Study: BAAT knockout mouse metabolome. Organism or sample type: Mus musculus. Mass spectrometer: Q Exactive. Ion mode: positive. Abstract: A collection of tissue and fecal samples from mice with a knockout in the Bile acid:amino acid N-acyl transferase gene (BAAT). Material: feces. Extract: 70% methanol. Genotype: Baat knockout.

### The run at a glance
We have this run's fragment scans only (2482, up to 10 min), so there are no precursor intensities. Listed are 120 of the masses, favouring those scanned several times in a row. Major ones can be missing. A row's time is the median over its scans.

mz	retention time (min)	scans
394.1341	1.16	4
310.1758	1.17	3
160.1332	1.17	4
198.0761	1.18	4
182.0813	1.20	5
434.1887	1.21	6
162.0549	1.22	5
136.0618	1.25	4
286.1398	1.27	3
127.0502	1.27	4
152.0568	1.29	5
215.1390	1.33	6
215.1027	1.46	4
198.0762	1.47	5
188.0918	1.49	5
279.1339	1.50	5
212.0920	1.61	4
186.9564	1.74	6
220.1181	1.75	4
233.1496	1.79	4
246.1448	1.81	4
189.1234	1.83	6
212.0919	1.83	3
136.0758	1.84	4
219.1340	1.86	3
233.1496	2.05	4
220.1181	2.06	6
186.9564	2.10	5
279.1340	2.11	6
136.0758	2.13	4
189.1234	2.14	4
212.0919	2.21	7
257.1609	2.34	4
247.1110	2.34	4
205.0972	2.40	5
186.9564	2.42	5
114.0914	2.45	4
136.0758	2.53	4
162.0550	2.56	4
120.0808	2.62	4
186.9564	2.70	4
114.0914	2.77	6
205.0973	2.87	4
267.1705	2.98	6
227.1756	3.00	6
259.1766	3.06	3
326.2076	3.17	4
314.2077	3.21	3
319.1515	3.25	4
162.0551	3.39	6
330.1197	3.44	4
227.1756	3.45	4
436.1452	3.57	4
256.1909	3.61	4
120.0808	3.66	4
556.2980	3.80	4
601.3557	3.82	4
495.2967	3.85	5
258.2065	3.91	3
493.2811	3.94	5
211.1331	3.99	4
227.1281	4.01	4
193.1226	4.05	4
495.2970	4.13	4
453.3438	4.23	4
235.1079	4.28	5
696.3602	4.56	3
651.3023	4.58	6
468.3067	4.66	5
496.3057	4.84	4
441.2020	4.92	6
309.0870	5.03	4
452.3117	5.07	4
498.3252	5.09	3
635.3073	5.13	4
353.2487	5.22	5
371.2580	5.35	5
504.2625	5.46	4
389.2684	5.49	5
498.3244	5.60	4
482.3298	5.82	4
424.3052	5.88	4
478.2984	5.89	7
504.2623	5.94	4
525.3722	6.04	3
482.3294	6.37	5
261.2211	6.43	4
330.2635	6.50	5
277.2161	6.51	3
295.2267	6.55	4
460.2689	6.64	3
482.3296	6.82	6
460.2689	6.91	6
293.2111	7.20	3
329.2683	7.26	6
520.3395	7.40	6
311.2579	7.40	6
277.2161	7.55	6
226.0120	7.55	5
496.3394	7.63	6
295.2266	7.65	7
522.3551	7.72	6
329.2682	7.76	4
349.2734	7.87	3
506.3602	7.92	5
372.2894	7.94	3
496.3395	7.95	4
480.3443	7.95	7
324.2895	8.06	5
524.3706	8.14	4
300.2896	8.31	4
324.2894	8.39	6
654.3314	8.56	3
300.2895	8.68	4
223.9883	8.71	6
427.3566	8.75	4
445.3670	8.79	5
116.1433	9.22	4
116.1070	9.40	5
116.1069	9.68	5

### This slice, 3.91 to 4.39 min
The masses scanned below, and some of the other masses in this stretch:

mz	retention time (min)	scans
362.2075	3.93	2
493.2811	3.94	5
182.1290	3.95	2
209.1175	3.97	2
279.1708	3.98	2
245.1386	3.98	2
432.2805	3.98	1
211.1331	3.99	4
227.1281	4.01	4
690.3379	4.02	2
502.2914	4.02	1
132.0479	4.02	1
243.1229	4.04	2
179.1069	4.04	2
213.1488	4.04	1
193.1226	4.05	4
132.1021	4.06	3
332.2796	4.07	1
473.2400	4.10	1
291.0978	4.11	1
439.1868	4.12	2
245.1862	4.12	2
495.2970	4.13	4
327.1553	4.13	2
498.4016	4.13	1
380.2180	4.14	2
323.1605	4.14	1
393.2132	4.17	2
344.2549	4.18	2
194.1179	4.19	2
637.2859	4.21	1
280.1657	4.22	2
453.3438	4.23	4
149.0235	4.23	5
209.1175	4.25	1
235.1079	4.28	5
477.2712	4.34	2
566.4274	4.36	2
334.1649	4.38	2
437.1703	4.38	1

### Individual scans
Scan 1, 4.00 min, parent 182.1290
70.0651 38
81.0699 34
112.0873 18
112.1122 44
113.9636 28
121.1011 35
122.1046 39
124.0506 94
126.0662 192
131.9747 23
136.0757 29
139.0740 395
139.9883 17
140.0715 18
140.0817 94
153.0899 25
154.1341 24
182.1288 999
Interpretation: Mass differences fit C3H6 to 140.0817, C4H8 to 126.0662. Fragment formulas: 140.0817 C6H10N3O+, 126.0662 C5H8N3O+, 124.0506 C5H6N3O+. Ion C9H16N3O+, likely [M+H]+ of C9H15N3O; structure open. Confidence 0.90.

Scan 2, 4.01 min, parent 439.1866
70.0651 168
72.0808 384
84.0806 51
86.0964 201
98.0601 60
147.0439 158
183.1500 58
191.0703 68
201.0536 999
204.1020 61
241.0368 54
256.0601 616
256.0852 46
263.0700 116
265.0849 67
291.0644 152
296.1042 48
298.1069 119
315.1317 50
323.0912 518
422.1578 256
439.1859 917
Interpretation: Assigned ions: 323.0912 C19H15O5+, 256.0601 C14H10NO4+, 201.0536 C12H9O3+. Ion C24H27N2O6+, likely [M+H]+ of C24H26N2O6; structure open. Confidence 0.84.

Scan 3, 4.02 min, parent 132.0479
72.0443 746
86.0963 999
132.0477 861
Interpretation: Fragments with one fitting formula: 72.0443 C3H6NO+.

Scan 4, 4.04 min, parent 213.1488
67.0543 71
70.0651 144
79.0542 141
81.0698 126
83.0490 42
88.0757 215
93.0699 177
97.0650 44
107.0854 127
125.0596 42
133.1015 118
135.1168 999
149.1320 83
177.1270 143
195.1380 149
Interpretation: Mass differences fit H2O to 195.1380, 2 H2O to 177.1270. Fragments with one fitting formula: 135.1168 C10H15+, 107.0854 C8H11+, 93.0699 C7H9+, 81.0698 C6H9+, 79.0542 C6H7+.

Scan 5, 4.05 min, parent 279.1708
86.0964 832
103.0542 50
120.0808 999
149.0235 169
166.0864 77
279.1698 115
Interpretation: Fragment formulas: 149.0235 C8H5O3+, 120.0808 C8H10N+, 86.0964 C5H12N+. Ion C15H23N2O3+, likely [M+H]+ of C15H22N2O3; structure open. Confidence 0.94. Likely class: Carboxylic acids and derivatives.
Possible structures for C15H22N2O3 [M+H]+ (probability): 0.12 H-Leu-Phe-OH, CC(C)CC(N)C(=O)NC(Cc1ccccc1)C(=O)O | 0.06 H-Phe-Leu-OH, CC(C)CC(NC(=O)C(N)Cc1ccccc1)C(=O)O | 0.05 H-Ile-Phe, CCC(C)C(N)C(=O)NC(Cc1ccccc1)C(=O)O | 0.03 Phenylalanylisoleucine, CCC(C)C(NC(=O)C(N)Cc1ccccc1)C(=O)O | 0.74 other

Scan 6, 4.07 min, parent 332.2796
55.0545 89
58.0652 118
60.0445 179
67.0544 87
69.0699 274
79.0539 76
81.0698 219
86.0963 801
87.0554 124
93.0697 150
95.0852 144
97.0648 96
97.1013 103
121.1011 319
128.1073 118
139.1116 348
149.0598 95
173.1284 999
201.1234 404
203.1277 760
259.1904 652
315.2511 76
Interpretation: Assigned ions: 259.1904 C14H27O4+, 203.1277 C10H19O4+, 139.1116 C9H15O+. The ion is C18H38NO4+. Confidence 0.99. Likely class: Fatty Acyls.

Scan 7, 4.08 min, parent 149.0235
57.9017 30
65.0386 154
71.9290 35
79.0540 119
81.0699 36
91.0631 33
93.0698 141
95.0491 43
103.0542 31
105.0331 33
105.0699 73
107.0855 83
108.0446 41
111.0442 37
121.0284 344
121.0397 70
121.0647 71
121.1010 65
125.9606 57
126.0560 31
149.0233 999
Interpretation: Mass differences fit CO to 121.0284. Fragments: 121.0284 C7H5O2+, 65.0386 C5H5+. The ion is C8H5O3+. May be an in-source fragment.

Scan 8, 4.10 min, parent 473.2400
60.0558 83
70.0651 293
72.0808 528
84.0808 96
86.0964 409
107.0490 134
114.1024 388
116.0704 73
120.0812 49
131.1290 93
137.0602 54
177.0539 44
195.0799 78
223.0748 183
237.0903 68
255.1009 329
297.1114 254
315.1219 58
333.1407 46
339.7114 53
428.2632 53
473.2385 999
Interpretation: Ion C24H33N4O6+, likely [M+H]+ of C24H32N4O6; structure open. A better scan would help confirm this. Confidence 0.87.

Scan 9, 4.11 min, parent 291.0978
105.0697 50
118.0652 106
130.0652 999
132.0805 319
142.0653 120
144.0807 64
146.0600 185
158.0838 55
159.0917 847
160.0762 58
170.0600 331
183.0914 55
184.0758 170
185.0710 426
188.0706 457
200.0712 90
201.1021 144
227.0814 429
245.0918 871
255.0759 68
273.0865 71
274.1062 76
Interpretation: Mass differences fit CH2O2 to 245.0918, CH2O2 + H2O to 227.0814. Assigned ions: 245.0918 C13H13N2O3+, 159.0917 C10H11N2+, 130.0652 C9H8N+. Tentatively Malonyltryptophan, O=C(O)CC(=O)NC(Cc1c[nH]c2ccccc12)C(=O)O (C14H14N2O5, [M+H]+). Confidence 0.68.
Possible structures for C14H14N2O5 [M+H]+ (probability): 0.68 Malonyltryptophan, O=C(O)CC(=O)NC(Cc1c[nH]c2ccccc12)C(=O)O | 0.32 other

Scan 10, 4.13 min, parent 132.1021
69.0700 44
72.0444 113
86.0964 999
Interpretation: Mass differences fit CH2O2 to 86.0964. Assigned ions: 86.0964 C5H12N+, 72.0444 C3H6NO+, 69.0700 C5H9+. [M+H]+ of C6H13NO2; a weak lead is Leucine, CC(C)CC(N)C(=O)O or something close to it. Confidence 0.68. Likely class: Carboxylic acids and derivatives.

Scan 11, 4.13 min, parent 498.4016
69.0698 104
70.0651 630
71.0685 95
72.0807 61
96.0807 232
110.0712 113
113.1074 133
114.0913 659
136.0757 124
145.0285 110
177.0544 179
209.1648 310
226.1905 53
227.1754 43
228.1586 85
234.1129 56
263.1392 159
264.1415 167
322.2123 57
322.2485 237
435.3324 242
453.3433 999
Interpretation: Mass differences fit C2H7N to 453.3433. Fragments with one fitting formula: 136.0757 C8H10NO+, 114.0913 C6H12NO+, 113.1074 C6H13N2+, 96.0807 C6H10N+, 70.0651 C4H8N+. Tentative formulas, best first: C26H52N5O4+, score 0.20.

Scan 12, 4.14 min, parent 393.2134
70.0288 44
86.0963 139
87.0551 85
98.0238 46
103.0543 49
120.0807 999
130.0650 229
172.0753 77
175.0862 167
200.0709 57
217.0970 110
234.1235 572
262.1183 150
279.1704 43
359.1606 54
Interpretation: Assigned product ions: 262.1183 C13H16N3O3+, 234.1235 C12H16N3O2+, 175.0862 C10H11N2O+, 130.0650 C9H8N+, 120.0807 C8H10N+, 86.0963 C5H12N+. [M+H]+ of C19H28N4O5; a weak lead is Asn-Phe-Leu, CC(C)CC(NC(=O)C(Cc1ccccc1)NC(=O)C(N)CC(N)=O)C(=O)O or something close to it. Confidence 0.53. Likely class: Polypeptides.
Possible structures for C19H28N4O5 [M+H]+ (probability): 0.32 Asn-Phe-Leu, CC(C)CC(NC(=O)C(Cc1ccccc1)NC(=O)C(N)CC(N)=O)C(=O)O | 0.09 Asn-Phe-Ile, CCC(C)C(NC(=O)C(Cc1ccccc1)NC(=O)C(N)CC(N)=O)C(=O)O | 0.59 other

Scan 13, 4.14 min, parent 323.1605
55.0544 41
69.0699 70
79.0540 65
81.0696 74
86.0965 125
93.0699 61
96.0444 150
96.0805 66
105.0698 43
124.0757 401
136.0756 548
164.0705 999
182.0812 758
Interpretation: Fragments with one fitting formula: 136.0756 C8H10NO+, 124.0757 C7H10NO+, 96.0444 C5H6NO+, 86.0965 C5H12N+, 81.0696 C6H9+. Tentative formulas, best first: C16H23N2O5+, score 0.45.

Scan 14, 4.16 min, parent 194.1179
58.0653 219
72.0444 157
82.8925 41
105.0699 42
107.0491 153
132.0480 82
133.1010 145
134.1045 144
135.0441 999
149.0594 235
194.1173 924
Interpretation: Mass differences fit C2H7N to 149.0594, C3H9N to 135.0441. Fragments: 149.0594 C9H9O2+, 135.0441 C8H7O2+, 133.1010 C10H13+, 107.0491 C7H7O+, 72.0444 C3H6NO+, 58.0653 C3H8N+. Tentatively (4-carboxyphenyl)methyl-trimethylazanium, C[N+](C)(C)Cc1ccc(C(=O)O)cc1 (C11H16NO2, [M]+). Confidence 0.53.
Possible structures for C11H16NO2 [M]+ (probability): 0.53 (4-carboxyphenyl)methyl-trimethylazanium, C[N+](C)(C)Cc1ccc(C(=O)O)cc1 | 0.06 (3-carboxyphenyl)methyl-trimethylazanium, C[N+](C)(C)Cc1cccc(C(=O)O)c1 | 0.41 other

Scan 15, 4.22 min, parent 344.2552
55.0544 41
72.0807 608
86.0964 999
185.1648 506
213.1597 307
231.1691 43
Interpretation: Assigned ions: 185.1648 C10H21N2O+, 86.0964 C5H12N+, 72.0807 C4H10N+. Ion C17H34N3O4+, likely [M+H]+ of C17H33N3O4; structure open. Confidence 0.99. Likely class: Polypeptides.
Possible structures for C17H33N3O4 [M+H]+ (probability): 0.06 Val-Ile-Ile, CCC(C)C(NC(=O)C(NC(=O)C(N)C(C)C)C(C)CC)C(=O)O | 0.04 Val-Ile-Leu, CCC(C)C(NC(=O)C(N)C(C)C)C(=O)NC(CC(C)C)C(=O)O | 0.03 Val-Leu-Ile, CCC(C)C(NC(=O)C(CC(C)C)NC(=O)C(N)C(C)C)C(=O)O | 0.87 other

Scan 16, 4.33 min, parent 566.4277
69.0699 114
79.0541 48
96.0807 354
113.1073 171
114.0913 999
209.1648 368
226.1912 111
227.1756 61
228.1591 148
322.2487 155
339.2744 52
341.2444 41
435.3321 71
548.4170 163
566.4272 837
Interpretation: Mass differences fit H2O to 548.4170. Tentatively O=C1CCCCCNC(=O)CCCCCNC(=O)CCCCCNC(=O)CCCCCNC(=O)CCCCCN1 (C30H55N5O5, [M+H]+). A better scan would help confirm this. Confidence 0.53.
Possible structures for C30H55N5O5 [M+H]+ (probability): 0.53 O=C1CCCCCNC(=O)CCCCCNC(=O)CCCCCNC(=O)CCCCCNC(=O)CCCCCN1 | 0.47 other

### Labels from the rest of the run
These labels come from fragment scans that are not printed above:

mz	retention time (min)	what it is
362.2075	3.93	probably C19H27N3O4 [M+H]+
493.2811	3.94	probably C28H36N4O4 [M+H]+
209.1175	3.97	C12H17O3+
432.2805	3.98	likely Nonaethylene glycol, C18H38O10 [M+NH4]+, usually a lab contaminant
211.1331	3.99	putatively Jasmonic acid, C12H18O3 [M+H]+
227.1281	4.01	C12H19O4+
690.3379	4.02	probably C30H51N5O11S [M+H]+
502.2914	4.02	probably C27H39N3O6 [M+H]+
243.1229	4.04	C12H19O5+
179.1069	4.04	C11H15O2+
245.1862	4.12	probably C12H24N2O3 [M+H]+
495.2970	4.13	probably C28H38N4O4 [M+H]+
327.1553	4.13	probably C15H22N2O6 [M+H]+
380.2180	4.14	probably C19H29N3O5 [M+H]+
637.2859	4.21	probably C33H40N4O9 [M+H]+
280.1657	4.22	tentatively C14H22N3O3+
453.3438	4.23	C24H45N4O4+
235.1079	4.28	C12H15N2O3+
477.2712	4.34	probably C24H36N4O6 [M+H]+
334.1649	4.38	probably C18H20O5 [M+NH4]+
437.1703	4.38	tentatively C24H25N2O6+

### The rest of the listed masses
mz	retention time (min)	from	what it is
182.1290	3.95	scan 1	probably C9H15N3O [M+H]+
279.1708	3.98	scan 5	probably C15H22N2O3 [M+H]+
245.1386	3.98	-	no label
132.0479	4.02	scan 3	no label
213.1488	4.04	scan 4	no label
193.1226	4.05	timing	probably [M+H-H2O]+ of the molecule that gives 211.1331 (putatively Jasmonic acid)
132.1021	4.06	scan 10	tentatively Leucine or an isomer, C6H13NO2 [M+H]+
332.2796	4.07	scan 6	C18H38NO4+
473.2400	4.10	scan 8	probably C24H32N4O6 [M+H]+
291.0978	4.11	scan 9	tentatively Malonyltryptophan, C14H14N2O5 [M+H]+
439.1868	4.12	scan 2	probably C24H26N2O6 [M+H]+
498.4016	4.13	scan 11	no label
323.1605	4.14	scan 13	no label
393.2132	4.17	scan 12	tentatively Asn-Phe-Leu or an isomer, C19H28N4O5 [M+H]+
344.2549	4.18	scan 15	probably C17H33N3O4 [M+H]+
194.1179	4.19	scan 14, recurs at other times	tentatively (4-carboxyphenyl)methyl-trimethylazanium, C11H16NO2 [M]+, usually a lab contaminant (perhaps background, or a peak's tail)
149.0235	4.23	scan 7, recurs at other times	probably C8H5O3+ (perhaps background, or a peak's tail)
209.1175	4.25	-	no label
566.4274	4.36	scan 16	tentatively O=C1CCCCCNC(=O)CCCCCNC(=O)CCCCCNC(=O)CCCCCNC(=O)CCCCCN1, C30H55N5O5 [M+H]+, usually a lab contaminant

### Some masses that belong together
- At 3.99 min, 2 masses probably come from one molecule, putatively Jasmonic acid (C12H18O3): 211.1331 [M+H]+ and 193.1226 [M+H-H2O]+.